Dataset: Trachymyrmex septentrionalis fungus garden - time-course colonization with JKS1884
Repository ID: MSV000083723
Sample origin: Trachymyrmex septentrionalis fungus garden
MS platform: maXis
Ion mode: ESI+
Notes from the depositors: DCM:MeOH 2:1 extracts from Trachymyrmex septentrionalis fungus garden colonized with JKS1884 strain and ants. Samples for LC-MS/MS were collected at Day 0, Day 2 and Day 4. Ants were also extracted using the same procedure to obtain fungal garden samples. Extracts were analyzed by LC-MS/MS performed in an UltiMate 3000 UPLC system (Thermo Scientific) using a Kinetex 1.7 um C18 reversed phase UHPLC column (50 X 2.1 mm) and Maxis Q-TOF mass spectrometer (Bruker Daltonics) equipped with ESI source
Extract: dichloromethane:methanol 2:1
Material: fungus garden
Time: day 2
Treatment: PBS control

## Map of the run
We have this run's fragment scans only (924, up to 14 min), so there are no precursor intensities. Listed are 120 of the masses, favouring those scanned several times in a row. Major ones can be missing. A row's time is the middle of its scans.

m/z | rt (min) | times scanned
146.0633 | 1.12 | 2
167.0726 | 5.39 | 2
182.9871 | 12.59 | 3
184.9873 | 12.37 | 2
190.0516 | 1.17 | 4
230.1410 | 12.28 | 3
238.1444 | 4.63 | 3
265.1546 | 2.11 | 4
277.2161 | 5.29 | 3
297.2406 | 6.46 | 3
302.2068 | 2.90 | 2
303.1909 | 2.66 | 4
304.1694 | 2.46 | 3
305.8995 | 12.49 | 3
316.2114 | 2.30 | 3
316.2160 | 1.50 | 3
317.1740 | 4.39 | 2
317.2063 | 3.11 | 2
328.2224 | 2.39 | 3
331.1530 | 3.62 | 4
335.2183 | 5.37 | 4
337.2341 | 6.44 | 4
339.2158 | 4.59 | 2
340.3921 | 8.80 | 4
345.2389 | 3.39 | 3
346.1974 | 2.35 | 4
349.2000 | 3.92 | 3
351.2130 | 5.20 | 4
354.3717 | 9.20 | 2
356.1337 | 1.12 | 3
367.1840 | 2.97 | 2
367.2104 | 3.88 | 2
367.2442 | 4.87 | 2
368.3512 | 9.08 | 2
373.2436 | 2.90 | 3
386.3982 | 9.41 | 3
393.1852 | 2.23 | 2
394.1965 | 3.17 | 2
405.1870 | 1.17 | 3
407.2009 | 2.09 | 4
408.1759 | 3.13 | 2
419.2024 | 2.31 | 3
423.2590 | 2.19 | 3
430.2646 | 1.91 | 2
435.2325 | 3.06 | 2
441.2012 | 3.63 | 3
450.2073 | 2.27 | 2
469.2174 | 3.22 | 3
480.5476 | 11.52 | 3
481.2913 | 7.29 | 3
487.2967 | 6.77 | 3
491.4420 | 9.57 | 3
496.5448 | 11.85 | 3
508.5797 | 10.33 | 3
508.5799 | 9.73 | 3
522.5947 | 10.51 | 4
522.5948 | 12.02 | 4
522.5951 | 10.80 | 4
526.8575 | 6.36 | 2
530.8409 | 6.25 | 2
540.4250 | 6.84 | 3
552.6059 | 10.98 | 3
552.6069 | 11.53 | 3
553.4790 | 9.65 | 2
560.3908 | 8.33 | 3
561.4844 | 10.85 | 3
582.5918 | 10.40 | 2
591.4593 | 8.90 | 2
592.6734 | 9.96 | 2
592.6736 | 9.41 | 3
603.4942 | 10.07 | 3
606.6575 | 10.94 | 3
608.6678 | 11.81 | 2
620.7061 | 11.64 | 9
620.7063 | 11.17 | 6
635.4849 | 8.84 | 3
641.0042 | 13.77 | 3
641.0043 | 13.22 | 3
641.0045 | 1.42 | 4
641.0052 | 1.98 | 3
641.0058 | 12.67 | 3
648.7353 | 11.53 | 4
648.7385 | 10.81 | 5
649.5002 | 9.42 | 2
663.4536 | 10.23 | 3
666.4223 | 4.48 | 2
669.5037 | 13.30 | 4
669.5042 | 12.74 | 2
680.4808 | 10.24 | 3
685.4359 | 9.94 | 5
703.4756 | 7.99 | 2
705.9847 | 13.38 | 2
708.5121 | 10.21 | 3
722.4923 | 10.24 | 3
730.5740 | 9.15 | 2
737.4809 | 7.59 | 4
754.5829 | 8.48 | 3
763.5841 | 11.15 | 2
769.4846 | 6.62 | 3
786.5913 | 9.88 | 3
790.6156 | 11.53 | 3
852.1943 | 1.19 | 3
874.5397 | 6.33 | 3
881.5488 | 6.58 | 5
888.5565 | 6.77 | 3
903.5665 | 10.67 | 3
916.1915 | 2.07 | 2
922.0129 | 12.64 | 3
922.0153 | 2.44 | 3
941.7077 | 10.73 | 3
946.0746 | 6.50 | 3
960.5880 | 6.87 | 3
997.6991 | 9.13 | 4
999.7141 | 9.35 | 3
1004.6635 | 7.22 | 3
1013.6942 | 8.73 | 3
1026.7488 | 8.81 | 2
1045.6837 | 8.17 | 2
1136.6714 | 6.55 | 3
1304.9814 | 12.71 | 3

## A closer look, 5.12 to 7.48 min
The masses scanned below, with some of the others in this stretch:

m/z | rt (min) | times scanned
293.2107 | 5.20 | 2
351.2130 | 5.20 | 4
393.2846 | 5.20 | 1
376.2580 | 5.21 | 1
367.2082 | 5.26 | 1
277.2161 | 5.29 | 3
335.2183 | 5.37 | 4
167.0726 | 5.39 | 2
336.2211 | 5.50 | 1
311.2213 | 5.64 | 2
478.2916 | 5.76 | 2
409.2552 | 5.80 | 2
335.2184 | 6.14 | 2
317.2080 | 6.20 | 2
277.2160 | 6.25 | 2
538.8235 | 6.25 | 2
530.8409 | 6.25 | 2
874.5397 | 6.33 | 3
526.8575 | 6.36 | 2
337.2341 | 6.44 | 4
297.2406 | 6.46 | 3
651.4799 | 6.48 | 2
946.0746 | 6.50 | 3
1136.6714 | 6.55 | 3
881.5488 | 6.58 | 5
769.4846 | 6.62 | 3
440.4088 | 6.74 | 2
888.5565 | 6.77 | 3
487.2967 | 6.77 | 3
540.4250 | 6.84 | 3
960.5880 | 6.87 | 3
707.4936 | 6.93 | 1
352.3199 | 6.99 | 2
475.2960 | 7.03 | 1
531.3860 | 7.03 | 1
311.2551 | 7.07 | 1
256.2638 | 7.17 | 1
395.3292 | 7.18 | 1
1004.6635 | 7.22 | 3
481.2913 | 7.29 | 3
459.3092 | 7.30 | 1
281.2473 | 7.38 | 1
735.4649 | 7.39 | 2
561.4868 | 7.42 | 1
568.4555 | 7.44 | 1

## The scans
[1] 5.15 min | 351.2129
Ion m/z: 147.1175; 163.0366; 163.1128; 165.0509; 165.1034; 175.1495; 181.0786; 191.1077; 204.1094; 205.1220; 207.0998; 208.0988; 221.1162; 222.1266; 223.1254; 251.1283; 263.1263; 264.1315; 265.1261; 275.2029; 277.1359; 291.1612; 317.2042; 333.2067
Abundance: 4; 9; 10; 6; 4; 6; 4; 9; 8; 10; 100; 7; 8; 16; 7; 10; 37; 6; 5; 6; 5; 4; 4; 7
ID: C18H32NaO5+; most likely C18H32O5 as [M+Na]+. No structure assigned. A better scan would help confirm this.
Assigned peaks: 147.1175 C11H15+; 163.0366 C7H8NaO3+; 163.1128 C11H15O+; 175.1495 C13H19+; 191.1077 C12H15O2+; 205.1220 C11H18NaO2+; 207.0998 C10H16NaO3+; 221.1162 C11H18NaO3+; 251.1283 C12H20NaO4+; 263.1263 C13H20NaO4+; 275.2029 C18H27O2+; 333.2067 C18H30NaO4+

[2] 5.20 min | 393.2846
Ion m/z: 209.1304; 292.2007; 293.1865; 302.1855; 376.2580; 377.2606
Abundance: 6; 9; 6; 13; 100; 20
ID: Ion formula probably C21H37N4O3+. Another ion of the same compound would help confirm this.

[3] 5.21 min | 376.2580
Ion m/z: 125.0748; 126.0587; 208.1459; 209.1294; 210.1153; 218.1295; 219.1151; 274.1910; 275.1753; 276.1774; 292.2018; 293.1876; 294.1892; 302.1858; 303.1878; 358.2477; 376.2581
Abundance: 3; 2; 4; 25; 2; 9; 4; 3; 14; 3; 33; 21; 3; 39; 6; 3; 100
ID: Ranked ion formulas (unconfirmed): C21H34N3O3+, score 0.88. The first would be C21H33N3O3 as [M+H]+. If C21H34N3O3+: fragments: 302.1858 C17H24N3O2+, 293.1876 C16H25N2O3+, 292.2018 C16H26N3O2+, 275.1753 C16H23N2O2+, 274.1910 C16H24N3O+, 219.1151 C12H15N2O2+, 218.1295 C12H16N3O+, 209.1294 C11H17N2O2+, 208.1459 C11H18N3O+.

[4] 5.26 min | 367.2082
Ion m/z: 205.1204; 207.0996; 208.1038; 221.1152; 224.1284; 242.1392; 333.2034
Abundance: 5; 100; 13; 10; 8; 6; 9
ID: Tentatively the lipid FA 18:2;O4 (C18H32O6, [M+Na]+).
Assigned peaks: 205.1204 C11H18NaO2+; 207.0996 C10H16NaO3+; 221.1152 C11H18NaO3+

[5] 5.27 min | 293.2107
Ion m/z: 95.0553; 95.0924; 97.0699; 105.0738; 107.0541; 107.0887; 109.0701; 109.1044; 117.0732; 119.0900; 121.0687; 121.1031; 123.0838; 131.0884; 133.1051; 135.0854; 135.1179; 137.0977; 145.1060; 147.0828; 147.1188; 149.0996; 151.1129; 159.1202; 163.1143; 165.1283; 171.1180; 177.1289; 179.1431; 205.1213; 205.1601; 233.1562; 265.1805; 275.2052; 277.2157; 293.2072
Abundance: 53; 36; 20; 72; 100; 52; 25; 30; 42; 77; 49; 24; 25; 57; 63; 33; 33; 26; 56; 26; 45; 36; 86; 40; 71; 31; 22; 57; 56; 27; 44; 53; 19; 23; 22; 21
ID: The ion is C18H29O3+. Much of the strong signal is not assigned to this ion.

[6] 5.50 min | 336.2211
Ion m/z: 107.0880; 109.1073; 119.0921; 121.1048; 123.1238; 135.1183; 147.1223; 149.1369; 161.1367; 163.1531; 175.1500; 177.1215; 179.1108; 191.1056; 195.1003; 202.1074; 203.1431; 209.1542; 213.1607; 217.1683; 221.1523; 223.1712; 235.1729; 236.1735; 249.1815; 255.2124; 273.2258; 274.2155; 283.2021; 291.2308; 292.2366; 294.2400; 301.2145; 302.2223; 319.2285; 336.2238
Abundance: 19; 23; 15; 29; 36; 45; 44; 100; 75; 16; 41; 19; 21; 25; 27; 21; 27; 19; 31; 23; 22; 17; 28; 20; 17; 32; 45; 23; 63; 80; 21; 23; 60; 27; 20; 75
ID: Ion formula probably C18H32NaO4+. The selected precursor is its M+1 isotope peak.

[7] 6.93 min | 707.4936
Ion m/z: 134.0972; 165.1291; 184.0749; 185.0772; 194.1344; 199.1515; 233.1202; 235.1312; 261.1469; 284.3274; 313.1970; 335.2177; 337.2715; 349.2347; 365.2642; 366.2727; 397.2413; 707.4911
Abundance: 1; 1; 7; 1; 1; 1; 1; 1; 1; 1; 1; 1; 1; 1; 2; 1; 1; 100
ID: By mass alone: 165.1291 C11H17O+, 134.0972 C9H12N+.

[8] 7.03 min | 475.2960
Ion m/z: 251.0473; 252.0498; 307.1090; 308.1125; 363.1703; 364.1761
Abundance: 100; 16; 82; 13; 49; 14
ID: C28H44O4P+; most likely C28H43O4P as [M+H]+. No structure assigned. Class: Organic phosphoric acids and derivatives.
Assigned peaks: 251.0473 C12H12O4P+; 307.1090 C16H20O4P+

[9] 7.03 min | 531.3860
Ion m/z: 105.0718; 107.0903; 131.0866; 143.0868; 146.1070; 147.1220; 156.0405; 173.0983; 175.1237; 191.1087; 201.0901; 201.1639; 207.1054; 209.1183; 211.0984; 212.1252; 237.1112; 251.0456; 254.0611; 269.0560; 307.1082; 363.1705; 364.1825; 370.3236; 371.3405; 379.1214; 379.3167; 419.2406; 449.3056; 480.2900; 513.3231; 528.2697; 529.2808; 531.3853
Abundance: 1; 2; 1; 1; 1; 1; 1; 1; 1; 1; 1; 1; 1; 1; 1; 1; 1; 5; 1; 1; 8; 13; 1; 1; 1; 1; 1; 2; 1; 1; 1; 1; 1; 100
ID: The ion is C27H56NaO8+. Another ion of the same compound would help confirm this.

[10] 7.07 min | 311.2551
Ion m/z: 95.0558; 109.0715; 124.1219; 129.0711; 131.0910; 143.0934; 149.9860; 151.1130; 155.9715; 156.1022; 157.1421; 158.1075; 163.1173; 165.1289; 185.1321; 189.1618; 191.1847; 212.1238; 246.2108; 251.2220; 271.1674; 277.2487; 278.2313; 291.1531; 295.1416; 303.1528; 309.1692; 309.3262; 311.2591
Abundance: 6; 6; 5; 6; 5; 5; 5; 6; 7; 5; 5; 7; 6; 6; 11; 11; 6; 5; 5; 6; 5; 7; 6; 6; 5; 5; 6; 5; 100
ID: Ion formula probably C19H35O3+. A better scan would help confirm this.

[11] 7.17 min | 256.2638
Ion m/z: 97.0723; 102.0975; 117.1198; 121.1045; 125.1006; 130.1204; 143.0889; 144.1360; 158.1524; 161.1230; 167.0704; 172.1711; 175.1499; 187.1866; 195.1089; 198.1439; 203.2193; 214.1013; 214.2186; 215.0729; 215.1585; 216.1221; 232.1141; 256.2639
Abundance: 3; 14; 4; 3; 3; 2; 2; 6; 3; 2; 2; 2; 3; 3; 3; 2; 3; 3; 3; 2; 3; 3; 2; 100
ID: Ion formula probably C16H34NO+. A better scan would help confirm this.

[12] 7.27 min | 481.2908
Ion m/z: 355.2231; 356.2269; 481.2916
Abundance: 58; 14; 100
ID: Ion formula probably C28H42NaO5+. A better scan would help confirm this.

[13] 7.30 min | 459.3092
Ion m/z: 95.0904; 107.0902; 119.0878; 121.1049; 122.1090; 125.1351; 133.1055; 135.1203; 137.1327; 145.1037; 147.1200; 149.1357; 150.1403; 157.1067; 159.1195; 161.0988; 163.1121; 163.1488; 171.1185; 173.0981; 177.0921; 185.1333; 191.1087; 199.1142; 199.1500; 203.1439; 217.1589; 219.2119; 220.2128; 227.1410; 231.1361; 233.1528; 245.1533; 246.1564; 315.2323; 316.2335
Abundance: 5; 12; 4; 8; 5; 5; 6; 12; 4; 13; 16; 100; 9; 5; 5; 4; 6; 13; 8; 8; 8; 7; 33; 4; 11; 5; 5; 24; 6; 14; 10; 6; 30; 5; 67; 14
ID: C28H43O5+; most likely C28H42O5 as [M+H]+. No structure assigned.

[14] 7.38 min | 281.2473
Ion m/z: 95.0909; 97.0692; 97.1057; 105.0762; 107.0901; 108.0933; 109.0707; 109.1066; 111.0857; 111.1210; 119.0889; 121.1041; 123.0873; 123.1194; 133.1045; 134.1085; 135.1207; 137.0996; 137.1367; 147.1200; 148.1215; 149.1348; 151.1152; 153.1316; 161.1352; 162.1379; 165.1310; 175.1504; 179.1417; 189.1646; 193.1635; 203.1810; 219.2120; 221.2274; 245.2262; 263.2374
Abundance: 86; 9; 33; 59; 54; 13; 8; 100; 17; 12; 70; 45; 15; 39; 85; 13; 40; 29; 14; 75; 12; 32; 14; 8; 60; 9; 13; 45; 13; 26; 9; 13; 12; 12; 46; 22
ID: The ion is C18H33O2+. A better scan would help confirm this. Much of the strong signal is not assigned to this ion.

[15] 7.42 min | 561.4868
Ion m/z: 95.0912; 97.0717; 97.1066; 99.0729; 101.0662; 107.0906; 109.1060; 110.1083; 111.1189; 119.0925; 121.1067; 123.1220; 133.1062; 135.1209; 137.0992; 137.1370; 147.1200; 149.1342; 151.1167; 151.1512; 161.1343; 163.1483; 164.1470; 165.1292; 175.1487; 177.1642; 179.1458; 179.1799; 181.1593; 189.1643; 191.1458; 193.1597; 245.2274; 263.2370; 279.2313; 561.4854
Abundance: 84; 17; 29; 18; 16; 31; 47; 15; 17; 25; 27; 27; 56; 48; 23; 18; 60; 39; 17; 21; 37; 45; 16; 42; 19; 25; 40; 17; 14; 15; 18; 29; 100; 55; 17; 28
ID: By mass alone: 165.1292 C11H17O+, 163.1483 C12H19+, 161.1343 C12H17+, 149.1342 C11H17+.

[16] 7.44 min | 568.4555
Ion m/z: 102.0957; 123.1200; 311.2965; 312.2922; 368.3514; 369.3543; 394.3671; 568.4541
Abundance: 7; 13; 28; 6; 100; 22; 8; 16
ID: Ion formula probably C33H62NO6+. A better scan would help confirm this.

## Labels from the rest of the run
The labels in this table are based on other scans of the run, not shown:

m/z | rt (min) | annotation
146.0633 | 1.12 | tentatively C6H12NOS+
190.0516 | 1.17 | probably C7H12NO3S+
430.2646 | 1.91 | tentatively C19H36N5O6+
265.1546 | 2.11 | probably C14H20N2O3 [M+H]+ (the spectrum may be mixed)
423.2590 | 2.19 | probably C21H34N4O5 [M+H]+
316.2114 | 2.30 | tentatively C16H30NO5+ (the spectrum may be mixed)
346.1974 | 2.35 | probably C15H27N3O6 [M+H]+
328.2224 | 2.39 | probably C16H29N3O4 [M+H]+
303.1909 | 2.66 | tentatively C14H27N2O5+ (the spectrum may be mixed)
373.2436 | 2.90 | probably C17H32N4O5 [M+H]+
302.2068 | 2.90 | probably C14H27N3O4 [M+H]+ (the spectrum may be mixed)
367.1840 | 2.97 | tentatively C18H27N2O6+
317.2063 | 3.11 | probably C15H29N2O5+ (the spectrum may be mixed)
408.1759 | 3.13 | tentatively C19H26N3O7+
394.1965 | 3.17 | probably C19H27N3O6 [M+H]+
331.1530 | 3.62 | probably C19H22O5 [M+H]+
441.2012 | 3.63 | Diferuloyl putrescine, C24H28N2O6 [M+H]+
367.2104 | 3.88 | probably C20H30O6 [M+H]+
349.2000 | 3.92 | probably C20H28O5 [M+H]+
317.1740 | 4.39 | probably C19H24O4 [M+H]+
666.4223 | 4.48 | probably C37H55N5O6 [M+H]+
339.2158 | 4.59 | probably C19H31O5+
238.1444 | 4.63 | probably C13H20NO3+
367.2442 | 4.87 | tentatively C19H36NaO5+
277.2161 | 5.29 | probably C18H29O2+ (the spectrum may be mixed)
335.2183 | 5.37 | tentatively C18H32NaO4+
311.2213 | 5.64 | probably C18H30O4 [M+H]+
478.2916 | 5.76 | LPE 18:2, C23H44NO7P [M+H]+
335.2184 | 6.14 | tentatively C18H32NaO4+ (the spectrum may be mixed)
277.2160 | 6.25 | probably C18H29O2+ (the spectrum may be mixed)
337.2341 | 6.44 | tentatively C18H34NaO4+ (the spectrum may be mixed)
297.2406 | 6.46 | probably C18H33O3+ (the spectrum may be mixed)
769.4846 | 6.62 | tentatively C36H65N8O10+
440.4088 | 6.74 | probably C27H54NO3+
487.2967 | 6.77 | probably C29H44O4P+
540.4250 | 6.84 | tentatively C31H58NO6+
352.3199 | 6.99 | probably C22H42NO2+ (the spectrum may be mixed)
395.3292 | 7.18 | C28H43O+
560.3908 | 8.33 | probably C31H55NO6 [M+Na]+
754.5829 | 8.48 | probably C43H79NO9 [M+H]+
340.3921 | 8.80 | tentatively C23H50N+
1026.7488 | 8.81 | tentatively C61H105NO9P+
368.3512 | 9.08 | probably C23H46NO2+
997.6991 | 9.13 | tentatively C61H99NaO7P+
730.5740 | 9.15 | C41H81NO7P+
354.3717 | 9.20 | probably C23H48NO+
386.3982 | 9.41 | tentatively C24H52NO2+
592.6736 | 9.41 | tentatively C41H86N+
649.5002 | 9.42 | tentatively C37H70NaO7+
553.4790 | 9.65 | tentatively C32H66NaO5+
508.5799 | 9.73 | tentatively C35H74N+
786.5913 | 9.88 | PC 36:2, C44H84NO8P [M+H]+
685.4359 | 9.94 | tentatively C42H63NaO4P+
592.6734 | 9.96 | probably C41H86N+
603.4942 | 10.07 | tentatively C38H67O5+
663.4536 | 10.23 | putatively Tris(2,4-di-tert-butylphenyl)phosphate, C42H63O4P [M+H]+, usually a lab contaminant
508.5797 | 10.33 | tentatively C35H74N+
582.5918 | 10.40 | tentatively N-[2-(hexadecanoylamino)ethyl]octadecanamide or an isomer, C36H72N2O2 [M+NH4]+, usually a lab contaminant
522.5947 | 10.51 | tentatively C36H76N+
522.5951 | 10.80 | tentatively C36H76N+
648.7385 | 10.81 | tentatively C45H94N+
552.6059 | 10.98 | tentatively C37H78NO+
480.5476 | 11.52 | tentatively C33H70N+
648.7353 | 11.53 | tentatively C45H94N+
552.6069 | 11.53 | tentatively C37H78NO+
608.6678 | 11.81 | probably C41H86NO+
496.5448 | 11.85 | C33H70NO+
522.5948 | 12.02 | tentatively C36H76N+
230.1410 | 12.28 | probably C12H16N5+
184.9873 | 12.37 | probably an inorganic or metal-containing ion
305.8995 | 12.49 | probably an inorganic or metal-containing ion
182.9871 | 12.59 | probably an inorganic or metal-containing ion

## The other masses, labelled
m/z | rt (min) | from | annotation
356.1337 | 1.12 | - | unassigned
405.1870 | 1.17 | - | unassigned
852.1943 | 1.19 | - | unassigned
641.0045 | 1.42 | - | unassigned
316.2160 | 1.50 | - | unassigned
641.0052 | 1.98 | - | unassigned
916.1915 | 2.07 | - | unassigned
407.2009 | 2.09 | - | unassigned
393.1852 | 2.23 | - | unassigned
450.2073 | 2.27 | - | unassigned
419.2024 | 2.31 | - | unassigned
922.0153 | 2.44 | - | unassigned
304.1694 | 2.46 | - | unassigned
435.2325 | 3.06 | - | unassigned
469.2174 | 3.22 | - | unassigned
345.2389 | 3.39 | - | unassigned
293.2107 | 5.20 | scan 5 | probably C18H29O3+ (the spectrum may be mixed)
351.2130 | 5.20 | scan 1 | probably C18H32O5 [M+Na]+
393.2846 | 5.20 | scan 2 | tentatively C21H37N4O3+
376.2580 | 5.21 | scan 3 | unassigned
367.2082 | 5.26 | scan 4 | tentatively FA 18:2;O4, C18H32O6 [M+Na]+
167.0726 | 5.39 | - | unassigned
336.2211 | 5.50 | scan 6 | perhaps an isotope peak of C18H32NaO4+
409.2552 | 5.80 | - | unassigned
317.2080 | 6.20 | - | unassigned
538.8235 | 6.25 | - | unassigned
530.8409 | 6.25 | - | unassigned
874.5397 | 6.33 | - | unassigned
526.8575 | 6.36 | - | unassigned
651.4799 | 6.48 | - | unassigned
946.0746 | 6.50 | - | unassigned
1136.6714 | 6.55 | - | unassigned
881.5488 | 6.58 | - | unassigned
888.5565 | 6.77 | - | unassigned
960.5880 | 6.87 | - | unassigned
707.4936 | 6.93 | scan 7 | unassigned
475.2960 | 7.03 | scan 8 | probably C28H43O4P [M+H]+
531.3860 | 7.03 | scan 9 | probably C27H56NaO8+
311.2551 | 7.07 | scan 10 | tentatively C19H35O3+
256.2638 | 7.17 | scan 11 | tentatively C16H34NO+
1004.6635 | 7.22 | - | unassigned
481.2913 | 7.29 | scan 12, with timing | probably [M+Na]+ of the molecule that gives 459.3092 (C28H42O5)
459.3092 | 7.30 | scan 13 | probably C28H42O5 [M+H]+
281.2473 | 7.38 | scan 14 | probably C18H33O2+ (the spectrum may be mixed)
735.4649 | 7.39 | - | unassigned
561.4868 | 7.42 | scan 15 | unassigned
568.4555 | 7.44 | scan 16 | tentatively C33H62NO6+
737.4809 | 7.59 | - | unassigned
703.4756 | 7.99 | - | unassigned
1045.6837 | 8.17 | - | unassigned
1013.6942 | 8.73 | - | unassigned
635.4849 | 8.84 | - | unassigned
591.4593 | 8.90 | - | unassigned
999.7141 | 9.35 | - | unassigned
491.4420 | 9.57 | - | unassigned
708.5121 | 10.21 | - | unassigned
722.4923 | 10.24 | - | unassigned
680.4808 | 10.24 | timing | probably [M+NH4]+ of the molecule that gives 663.4536 (putatively Tris(2,4-di-tert-butylphenyl)phosphate), usually a lab contaminant
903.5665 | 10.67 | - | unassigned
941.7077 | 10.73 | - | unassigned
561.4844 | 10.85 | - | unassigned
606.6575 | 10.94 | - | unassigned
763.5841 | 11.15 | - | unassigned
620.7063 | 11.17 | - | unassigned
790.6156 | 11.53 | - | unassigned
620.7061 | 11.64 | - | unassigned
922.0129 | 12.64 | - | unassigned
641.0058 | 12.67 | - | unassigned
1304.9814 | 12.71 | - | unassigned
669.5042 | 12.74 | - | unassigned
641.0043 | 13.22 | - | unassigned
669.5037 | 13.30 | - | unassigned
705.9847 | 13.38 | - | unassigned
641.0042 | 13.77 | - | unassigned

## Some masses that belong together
- At 7.30 min, 2 masses probably come from one molecule, C28H42O5: 459.3092 [M+H]+ and 481.2913 [M+Na]+.
- At 10.23 min, 2 masses probably come from one molecule, putatively Tris(2,4-di-tert-butylphenyl)phosphate (C42H63O4P), usually a lab contaminant: 663.4536 [M+H]+ and 680.4808 [M+NH4]+.